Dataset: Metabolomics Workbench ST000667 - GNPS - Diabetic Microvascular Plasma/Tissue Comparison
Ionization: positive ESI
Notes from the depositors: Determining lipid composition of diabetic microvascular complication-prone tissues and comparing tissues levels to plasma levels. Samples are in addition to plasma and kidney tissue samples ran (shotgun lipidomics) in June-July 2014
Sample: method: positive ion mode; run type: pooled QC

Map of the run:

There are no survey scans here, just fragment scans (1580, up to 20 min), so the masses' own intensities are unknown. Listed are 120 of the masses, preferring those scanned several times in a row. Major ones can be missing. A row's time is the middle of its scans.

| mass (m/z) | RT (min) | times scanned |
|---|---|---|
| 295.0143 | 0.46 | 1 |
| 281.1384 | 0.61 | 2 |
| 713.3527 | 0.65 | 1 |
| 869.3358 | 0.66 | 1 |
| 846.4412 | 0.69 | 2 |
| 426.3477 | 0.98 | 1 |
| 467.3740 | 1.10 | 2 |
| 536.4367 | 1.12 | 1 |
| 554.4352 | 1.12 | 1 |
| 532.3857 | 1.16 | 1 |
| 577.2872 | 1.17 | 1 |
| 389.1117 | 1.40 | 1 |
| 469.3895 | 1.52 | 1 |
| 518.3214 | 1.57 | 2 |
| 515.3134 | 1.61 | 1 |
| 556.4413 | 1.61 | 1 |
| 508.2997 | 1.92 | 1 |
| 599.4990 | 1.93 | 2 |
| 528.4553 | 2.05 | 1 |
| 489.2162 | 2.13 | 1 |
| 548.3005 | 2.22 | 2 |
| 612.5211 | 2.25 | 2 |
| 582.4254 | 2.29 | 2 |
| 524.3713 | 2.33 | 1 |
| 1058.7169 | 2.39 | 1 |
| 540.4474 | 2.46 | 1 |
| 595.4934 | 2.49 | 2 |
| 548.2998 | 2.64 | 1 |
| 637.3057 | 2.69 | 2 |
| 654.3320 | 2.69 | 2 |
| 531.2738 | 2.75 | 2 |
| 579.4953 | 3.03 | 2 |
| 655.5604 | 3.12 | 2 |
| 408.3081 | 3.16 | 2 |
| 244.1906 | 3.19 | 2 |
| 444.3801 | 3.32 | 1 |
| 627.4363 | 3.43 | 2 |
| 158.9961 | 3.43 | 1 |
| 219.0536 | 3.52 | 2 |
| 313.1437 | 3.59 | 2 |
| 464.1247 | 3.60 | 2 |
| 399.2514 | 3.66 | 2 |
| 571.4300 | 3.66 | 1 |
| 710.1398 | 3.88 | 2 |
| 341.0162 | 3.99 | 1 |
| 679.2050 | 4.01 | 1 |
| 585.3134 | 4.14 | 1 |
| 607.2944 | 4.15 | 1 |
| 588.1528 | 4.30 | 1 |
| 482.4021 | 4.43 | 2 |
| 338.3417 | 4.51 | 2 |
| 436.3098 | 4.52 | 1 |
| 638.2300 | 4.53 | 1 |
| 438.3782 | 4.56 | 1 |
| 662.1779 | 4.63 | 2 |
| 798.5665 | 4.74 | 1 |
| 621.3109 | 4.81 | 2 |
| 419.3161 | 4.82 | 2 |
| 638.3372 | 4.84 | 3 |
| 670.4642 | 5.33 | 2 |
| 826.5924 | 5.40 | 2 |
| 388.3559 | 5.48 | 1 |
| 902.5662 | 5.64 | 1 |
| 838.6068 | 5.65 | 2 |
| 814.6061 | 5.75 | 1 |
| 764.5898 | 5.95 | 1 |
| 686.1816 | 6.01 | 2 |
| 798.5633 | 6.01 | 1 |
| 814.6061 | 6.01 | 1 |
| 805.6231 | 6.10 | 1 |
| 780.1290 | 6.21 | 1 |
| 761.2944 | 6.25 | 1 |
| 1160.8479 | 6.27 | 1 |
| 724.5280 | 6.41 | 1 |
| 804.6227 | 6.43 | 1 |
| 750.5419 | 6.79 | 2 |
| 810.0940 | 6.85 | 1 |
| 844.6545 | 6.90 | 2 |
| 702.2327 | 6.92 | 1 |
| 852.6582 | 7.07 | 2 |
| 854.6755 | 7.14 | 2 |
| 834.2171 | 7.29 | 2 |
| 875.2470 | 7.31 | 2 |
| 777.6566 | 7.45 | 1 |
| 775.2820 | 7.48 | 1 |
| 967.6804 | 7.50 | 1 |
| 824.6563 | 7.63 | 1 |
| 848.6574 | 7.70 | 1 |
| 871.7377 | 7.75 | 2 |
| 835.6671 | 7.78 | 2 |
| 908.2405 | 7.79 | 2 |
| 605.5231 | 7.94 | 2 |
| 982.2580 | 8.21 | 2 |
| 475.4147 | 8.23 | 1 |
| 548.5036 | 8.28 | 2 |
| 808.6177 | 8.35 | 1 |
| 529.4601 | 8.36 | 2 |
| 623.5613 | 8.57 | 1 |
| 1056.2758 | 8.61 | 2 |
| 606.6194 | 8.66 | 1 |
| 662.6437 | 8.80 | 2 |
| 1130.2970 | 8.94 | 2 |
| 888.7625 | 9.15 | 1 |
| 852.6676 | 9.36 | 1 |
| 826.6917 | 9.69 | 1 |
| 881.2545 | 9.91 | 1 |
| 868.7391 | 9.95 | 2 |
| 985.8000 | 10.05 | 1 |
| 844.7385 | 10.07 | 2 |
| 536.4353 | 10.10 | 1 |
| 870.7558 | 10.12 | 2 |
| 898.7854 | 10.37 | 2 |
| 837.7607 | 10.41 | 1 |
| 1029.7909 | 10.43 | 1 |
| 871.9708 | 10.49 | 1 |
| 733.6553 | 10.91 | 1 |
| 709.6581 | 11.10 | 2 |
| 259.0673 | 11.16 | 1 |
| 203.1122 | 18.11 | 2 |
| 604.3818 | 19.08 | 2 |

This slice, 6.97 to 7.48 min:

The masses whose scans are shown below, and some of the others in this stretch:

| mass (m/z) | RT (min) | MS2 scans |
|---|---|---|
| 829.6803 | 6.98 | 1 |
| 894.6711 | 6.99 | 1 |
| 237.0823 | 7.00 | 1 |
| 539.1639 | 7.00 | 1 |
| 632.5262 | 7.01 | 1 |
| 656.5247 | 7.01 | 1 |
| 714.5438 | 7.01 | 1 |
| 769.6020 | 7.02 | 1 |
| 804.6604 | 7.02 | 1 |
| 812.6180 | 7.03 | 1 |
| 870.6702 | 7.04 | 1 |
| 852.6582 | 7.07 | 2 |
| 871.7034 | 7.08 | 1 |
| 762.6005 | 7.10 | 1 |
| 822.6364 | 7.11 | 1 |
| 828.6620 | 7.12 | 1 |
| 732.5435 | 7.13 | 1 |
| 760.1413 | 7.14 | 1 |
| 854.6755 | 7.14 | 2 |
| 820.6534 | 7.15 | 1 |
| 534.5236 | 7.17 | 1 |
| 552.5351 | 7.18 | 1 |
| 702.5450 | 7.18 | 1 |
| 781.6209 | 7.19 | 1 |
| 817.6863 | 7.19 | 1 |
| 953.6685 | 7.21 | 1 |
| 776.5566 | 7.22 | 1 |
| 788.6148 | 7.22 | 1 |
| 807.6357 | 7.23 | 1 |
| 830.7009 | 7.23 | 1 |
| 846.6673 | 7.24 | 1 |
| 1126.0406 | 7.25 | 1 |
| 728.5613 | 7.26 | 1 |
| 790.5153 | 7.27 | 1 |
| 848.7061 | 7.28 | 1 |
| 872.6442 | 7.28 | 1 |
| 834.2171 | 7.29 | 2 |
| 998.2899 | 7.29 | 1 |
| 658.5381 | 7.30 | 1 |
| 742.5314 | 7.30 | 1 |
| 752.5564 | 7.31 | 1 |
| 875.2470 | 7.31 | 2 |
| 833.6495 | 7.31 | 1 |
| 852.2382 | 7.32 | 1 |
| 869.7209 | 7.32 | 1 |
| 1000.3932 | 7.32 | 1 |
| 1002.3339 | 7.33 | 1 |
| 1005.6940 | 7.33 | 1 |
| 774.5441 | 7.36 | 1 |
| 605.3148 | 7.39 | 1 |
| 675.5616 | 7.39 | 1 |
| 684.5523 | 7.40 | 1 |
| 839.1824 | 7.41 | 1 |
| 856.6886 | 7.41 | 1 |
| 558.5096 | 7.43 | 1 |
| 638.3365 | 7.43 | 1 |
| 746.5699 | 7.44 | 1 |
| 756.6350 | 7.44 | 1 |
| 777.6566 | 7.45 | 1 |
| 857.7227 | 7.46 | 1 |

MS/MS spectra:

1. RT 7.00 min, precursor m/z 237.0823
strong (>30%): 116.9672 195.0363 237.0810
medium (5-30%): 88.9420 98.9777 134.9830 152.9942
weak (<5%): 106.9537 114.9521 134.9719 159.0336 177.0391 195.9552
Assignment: Likely inorganic or metal-containing ion.

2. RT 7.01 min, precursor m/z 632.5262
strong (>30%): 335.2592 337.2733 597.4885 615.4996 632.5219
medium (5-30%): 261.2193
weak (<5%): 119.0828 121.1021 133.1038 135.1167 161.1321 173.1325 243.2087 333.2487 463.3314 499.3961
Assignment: Level 3: DG 18:2_18:3 | C39H66O5 | [M+NH4]+.
Assigned peaks:
- 632.5219 = precursor
- 615.4996 = C39H67O5+ (NH3 lost)
- 597.4885 = C39H65O4+ (H2O + NH3 lost)
- 337.2733 = C21H37O3+
- 335.2592 = C21H35O3+

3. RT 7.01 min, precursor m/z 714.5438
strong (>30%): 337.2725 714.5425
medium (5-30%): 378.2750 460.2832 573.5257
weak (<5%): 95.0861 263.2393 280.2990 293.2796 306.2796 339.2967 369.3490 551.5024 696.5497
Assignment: Tentative composition C40H77NO7P+.
Assigned peaks:
- 714.5425 = precursor
- 573.5257 = C38H69O3+ (C2H8NO4P lost)
- 551.5024 = C35H67O4+ (C5H10NO3P lost)
- 460.2832 = C23H43NO6P+
- 378.2750 = C19H41NO4P+
- 337.2725 = C21H37O3+

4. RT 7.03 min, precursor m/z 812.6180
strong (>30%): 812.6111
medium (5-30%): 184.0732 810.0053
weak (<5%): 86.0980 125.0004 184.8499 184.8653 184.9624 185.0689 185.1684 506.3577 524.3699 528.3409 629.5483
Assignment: PC 38:3, C46H86NO8P, [M+H]+; phosphatidylcholine by its class-specific fragments. Only the total of carbons and double bonds is known.
Assigned peaks:
- 812.6111 = precursor
- 524.3699 = C26H55NO7P+
- 184.0732 = C5H15NO4P+
- 125.0004 = C2H6O4P+

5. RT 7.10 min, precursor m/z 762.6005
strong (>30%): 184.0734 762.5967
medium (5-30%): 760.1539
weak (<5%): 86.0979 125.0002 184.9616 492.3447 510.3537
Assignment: Lipid: PC 34:0 (C42H84NO8P, [M+H]+). Sum composition; the individual chains are not resolved.
Assigned peaks:
- 762.5967 = precursor
- 510.3537 = C25H53NO7P+
- 184.0734 = C5H15NO4P+
- 125.0002 = C2H6O4P+

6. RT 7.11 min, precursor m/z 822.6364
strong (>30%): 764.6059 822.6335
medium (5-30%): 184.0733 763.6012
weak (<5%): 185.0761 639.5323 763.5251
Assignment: [M+H]+ of PC O-40:5, C48H88NO7P (rule-based lipid annotation). Only the total of carbons and double bonds is known.
Assigned peaks:
- 822.6335 = precursor
- 764.6059 = C46H85O6P+•
- 763.6012 = C46H84O6P+ (C2H5NO lost)
- 184.0733 = C5H15NO4P+

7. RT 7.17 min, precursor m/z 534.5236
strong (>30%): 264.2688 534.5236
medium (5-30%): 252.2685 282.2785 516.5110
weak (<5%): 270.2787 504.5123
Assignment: Composition C35H68NO2+; not identified further. Likely class: Sphingolipids.
Assigned peaks:
- 534.5236 = precursor
- 516.5110 = C35H66NO+ (H2O lost)
- 282.2785 = C18H36NO+
- 264.2688 = C18H34N+
- 252.2685 = C17H34N+

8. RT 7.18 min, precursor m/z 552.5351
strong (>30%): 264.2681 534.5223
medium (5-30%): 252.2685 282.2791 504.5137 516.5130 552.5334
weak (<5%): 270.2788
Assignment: Level 3: Cer 18:1;O2/17:0 | C35H69NO3 | [M+H]+.
Assigned peaks:
- 552.5334 = precursor
- 534.5223 = C35H68NO2+ (H2O lost)
- 516.5130 = C35H66NO+ (2 H2O lost)
- 504.5137 = C34H66NO+ (CH4O2 lost)
- 282.2791 = C18H36NO+
- 270.2788 = C17H36NO+
- 264.2681 = C18H34N+
- 252.2685 = C17H34N+

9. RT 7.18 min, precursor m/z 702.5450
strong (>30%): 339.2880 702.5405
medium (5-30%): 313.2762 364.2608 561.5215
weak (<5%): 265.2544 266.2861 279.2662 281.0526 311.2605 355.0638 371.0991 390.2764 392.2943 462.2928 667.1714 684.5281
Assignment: Ion C39H77NO7P+, likely [M+H]+ of C39H76NO7P; structure open. Likely class: Glycerophospholipids.
Assigned peaks:
- 702.5405 = precursor
- 561.5215 = C37H69O3+ (C2H8NO4P lost)
- 392.2943 = C20H43NO4P+
- 390.2764 = C20H41NO4P+
- 364.2608 = C18H39NO4P+
- 339.2880 = C21H39O3+
- 313.2762 = C22H35N+•

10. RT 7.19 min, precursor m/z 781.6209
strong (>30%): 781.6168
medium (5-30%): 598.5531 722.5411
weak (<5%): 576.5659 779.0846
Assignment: Tentative composition C43H87N2NaO6P+. This scan alone may not settle the call.

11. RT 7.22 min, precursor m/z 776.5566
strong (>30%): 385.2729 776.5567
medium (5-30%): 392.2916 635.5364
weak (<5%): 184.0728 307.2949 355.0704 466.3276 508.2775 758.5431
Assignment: Composition C45H79NO7P+; not identified further. Likely class: Glycerophospholipids.
Assigned peaks:
- 776.5567 = precursor
- 392.2916 = C20H43NO4P+
- 184.0728 = C5H15NO4P+

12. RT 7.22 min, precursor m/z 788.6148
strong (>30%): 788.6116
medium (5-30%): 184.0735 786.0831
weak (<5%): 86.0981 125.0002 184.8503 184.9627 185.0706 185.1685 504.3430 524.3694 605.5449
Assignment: [M+H]+ of PC 36:1, C44H86NO8P (rule-based lipid annotation). Only the total of carbons and double bonds is known.
Assigned peaks:
- 788.6116 = precursor
- 524.3694 = C26H55NO7P+
- 184.0735 = C5H15NO4P+
- 125.0002 = C2H6O4P+

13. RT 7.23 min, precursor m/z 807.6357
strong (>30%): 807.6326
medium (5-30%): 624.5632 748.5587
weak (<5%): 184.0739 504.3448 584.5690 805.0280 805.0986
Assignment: Lipid SM 40:2;O2 (C45H89N2O6P, [M+Na]+); chains and positions are not fixed.
Assigned peaks:
- 807.6326 = precursor
- 748.5587 = C42H80NNaO6P+ (C3H9N lost)

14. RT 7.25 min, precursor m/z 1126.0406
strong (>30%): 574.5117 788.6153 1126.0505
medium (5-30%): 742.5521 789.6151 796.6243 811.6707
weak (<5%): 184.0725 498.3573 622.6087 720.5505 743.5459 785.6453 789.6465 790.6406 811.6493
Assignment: Appears at about the same time as scan 8, and the two masses fit one molecule, C35H69NO3, as [M+H]+ there and [2M+Na]+ here. That would make the ion C70H138N2NaO6+.

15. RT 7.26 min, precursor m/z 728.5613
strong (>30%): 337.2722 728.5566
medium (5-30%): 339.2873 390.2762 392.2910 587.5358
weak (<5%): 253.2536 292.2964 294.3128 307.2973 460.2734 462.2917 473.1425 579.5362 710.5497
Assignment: Lipid PE O-36:3 (C41H78NO7P, [M+H]+); chains and positions are not fixed.
Assigned peaks:
- 728.5566 = precursor
- 710.5497 = C41H77NO6P+ (H2O lost)
- 579.5362 = C37H71O4+ (C4H8NO3P lost)
- 392.2910 = C20H43NO4P+
- 390.2762 = C20H41NO4P+
- 337.2722 = C21H37O3+

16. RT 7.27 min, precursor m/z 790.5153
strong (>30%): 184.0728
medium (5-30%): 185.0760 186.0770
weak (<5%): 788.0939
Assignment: Likely the lipid PE O-38:5 (C43H78NO7P, [M+K]+). This ion alone may not settle the call.

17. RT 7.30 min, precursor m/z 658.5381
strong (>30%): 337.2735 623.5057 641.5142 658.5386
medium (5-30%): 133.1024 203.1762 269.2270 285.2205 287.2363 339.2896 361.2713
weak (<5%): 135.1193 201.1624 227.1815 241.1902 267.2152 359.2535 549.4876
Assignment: [M+NH4]+ of DG 18:2_20:4, C41H68O5 (rule-based lipid annotation).
Assigned peaks:
- 658.5386 = precursor
- 641.5142 = C41H69O5+ (NH3 lost)
- 623.5057 = C41H67O4+ (H2O + NH3 lost)
- 549.4876 = C35H65O4+ (C6H7NO lost)
- 339.2896 = C21H39O3+
- 337.2735 = C21H37O3+
- 287.2363 = C20H31O+
- 285.2205 = C20H29O+
- 269.2270 = C20H29+

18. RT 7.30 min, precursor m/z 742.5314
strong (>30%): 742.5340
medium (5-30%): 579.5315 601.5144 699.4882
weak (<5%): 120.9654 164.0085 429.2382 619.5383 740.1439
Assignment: A weak lead: PE 34:0, C39H78NO8P, [M+Na]+.
Assigned peaks:
- 742.5340 = precursor
- 601.5144 = C37H70NaO4+ (C2H8NO4P lost)
- 429.2382 = C20H39NaO6P+
- 164.0085 = C2H8NNaO4P+

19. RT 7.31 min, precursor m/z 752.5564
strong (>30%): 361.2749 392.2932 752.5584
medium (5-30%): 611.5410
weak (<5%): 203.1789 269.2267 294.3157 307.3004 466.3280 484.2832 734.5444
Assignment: Appears at about the same time as scan 16, and together they fit one molecule, C43H78NO7P, as [M+K]+ there and [M+H]+ here. Lipid PE O-38:5 (C43H78NO7P, [M+H]+); chains and positions are not fixed.
Assigned peaks:
- 752.5584 = precursor
- 734.5444 = C43H77NO6P+ (H2O lost)
- 611.5410 = C41H71O3+ (C2H8NO4P lost)
- 484.2832 = C25H43NO6P+
- 361.2749 = C23H37O3+
- 307.3004 = C21H39O+
- 294.3157 = C20H40N+
- 203.1789 = C15H23+

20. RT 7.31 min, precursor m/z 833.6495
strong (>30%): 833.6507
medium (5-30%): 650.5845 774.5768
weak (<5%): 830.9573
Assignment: Likely the lipid SM 42:3;O2 (C47H91N2O6P, [M+Na]+).
Assigned peaks:
- 833.6507 = precursor
- 774.5768 = C44H82NNaO6P+ (C3H9N lost)

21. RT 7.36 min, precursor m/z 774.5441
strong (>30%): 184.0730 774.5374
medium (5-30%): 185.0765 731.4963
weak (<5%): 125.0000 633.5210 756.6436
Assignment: Tentative composition C43H78NNaO7P+. Likely class: Glycerophospholipids. This scan alone may not settle the call.
Assigned peaks:
- 774.5374 = precursor
- 731.4963 = C41H73NaO7P+ (C2H5N lost)

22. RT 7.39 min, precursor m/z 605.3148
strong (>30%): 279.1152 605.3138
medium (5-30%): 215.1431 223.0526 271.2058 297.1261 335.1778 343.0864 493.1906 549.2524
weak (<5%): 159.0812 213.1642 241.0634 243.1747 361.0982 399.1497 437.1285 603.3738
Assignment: C33H50O6P2, [M+H]+: Bis (2,4-di-tert-butylphenyl) pentaerythritol diphosphite or an isomer (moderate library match). CC(C)(C)c1ccc(OP2OCC3(CO2)COP(Oc2ccc(C(C)(C)C)cc2C(C)(C)C)OC3)c(C(C)(C)C)c1.
Assigned peaks:
- 605.3138 = precursor
- 335.1778 = C19H28O3P+
- 279.1152 = C15H20O3P+
- 271.2058 = C19H27O+
- 243.1747 = C17H23O+
- 223.0526 = C11H12O3P+
- 215.1431 = C15H19O+
- 213.1642 = C16H21+
- 159.0812 = C11H11O+

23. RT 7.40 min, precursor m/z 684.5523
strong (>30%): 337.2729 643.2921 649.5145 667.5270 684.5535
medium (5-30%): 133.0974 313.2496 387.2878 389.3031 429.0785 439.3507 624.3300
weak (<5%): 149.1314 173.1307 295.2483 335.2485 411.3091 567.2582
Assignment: diacylglycerol; DG 18:2_22:5; C43H70O5; [M+NH4]+. Chain lengths come from the fragments; sn-positions and double-bond positions are open.
Assigned peaks:
- 684.5535 = precursor
- 667.5270 = C43H71O5+ (NH3 lost)
- 411.3091 = C24H43O5+
- 389.3031 = C25H41O3+
- 387.2878 = C25H39O3+
- 337.2729 = C21H37O3+

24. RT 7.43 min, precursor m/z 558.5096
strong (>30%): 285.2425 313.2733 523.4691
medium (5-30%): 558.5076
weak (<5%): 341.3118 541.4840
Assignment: diacylglycerol; DG 14:0_16:0; C33H64O5; [M+NH4]+.
Assigned peaks:
- 558.5076 = precursor
- 541.4840 = C33H65O5+ (NH3 lost)
- 523.4691 = C33H63O4+ (H2O + NH3 lost)
- 313.2733 = C19H37O3+
- 285.2425 = C17H33O3+

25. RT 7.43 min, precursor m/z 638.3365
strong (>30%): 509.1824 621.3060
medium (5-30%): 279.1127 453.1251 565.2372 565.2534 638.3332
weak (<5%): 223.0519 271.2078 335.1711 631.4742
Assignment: Tentative composition C33H54NO7P2+.

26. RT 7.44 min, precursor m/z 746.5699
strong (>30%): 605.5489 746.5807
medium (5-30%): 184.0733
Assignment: Composition C41H81NO8P+; not identified further. Likely class: Glycerophospholipids.
Assigned peaks:
- 605.5489 = C39H73O4+ (C2H8NO4P lost)
- 184.0733 = C5H15NO4P+

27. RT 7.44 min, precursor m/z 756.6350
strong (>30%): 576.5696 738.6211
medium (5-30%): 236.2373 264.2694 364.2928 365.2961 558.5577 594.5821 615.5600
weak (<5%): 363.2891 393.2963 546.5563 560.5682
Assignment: Ion C44H86NO8+, likely [M+H]+ of C44H85NO8; structure open. Likely class: Sphingolipids.
Assigned peaks:
- 738.6211 = C44H84NO7+ (H2O lost)
- 615.5600 = C37H75O6+ (C7H11NO2 lost)
- 594.5821 = C38H76NO3+ (C6H10O5 lost)
- 576.5696 = C38H74NO2+ (C6H12O6 lost)
- 558.5577 = C38H72NO+ (C6H14O7 lost)
- 363.2891 = C23H39O3+
- 264.2694 = C18H34N+
- 236.2373 = C16H30N+

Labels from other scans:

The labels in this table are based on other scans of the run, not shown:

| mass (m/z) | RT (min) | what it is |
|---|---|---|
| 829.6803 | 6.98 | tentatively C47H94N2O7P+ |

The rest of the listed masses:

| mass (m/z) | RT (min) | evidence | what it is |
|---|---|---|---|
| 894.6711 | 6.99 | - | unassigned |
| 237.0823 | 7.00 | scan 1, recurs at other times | probably an inorganic or metal-containing ion (perhaps background, or a peak's tail) |
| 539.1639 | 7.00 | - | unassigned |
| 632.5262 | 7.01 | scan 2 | DG 18:2_18:3, C39H66O5 [M+NH4]+ |
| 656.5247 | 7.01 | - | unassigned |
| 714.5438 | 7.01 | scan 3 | tentatively C40H77NO7P+ |
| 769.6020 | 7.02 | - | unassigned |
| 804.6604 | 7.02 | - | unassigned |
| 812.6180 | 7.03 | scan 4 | PC 38:3, C46H86NO8P [M+H]+ |
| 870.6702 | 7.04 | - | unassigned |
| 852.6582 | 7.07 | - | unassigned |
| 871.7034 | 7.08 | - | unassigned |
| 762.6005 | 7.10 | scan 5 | PC 34:0, C42H84NO8P [M+H]+ |
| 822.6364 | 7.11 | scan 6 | PC O-40:5, C48H88NO7P [M+H]+ |
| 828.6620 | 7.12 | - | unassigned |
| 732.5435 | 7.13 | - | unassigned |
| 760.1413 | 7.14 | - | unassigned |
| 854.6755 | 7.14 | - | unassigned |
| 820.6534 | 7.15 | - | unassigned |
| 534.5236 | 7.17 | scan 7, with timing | probably [M+H-H2O]+ of the molecule that gives 552.5351 (Cer 18:1;O2/17:0) |
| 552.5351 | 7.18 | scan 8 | Cer 18:1;O2/17:0, C35H69NO3 [M+H]+ |
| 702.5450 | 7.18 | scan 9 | probably C39H76NO7P [M+H]+ |
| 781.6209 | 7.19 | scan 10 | tentatively C43H87N2NaO6P+ |
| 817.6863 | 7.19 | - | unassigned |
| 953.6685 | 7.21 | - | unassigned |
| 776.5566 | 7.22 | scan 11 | C45H79NO7P+ |
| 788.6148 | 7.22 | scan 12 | PC 36:1, C44H86NO8P [M+H]+ |
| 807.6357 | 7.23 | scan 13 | SM 40:2;O2, C45H89N2O6P [M+Na]+ |
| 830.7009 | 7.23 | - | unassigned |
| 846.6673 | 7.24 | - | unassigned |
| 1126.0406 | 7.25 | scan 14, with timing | probably [2M+Na]+ of the molecule that gives 552.5351 (Cer 18:1;O2/17:0) |
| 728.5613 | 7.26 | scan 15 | PE O-36:3, C41H78NO7P [M+H]+ |
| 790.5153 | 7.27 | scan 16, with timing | probably [M+K]+ of the molecule that gives 752.5564 (PE O-38:5) |
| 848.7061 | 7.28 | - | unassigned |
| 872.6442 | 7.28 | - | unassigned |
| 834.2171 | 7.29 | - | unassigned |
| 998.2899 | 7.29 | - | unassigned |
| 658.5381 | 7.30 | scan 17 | DG 18:2_20:4, C41H68O5 [M+NH4]+ |
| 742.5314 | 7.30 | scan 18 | tentatively PE 34:0, C39H78NO8P [M+Na]+ |
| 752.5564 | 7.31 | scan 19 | PE O-38:5, C43H78NO7P [M+H]+ |
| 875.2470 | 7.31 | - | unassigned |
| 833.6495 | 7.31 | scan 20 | likely SM 42:3;O2, C47H91N2O6P [M+Na]+ |
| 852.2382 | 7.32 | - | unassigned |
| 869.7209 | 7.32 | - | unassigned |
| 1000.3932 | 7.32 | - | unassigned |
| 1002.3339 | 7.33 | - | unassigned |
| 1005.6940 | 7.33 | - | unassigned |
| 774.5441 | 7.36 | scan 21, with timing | probably [M+Na]+ of the molecule that gives 752.5564 (PE O-38:5) |
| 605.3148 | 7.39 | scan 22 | tentatively Bis (2,4-di-tert-butylphenyl) pentaerythritol diphosphite or an isomer, C33H50O6P2 [M+H]+, usually a lab contaminant |
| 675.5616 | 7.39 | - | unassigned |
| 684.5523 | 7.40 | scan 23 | DG 18:2_22:5, C43H70O5 [M+NH4]+ |
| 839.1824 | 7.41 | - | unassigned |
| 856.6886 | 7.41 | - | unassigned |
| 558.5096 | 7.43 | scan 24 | DG 14:0_16:0, C33H64O5 [M+NH4]+ |
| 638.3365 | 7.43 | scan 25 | tentatively C33H54NO7P2+ |
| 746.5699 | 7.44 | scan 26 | C41H81NO8P+ |
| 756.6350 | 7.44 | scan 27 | probably C44H85NO8 [M+H]+ |
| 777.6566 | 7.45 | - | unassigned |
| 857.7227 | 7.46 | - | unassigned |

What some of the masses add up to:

- At 7.18 min, 3 masses probably come from one molecule, Cer 18:1;O2/17:0 (C35H69NO3): 552.5351 [M+H]+, 534.5236 [M+H-H2O]+ and 1126.0406 [2M+Na]+.
- At 7.31 min, 3 masses probably come from one molecule, PE O-38:5 (C43H78NO7P): 752.5564 [M+H]+, 774.5441 [M+Na]+ and 790.5153 [M+K]+.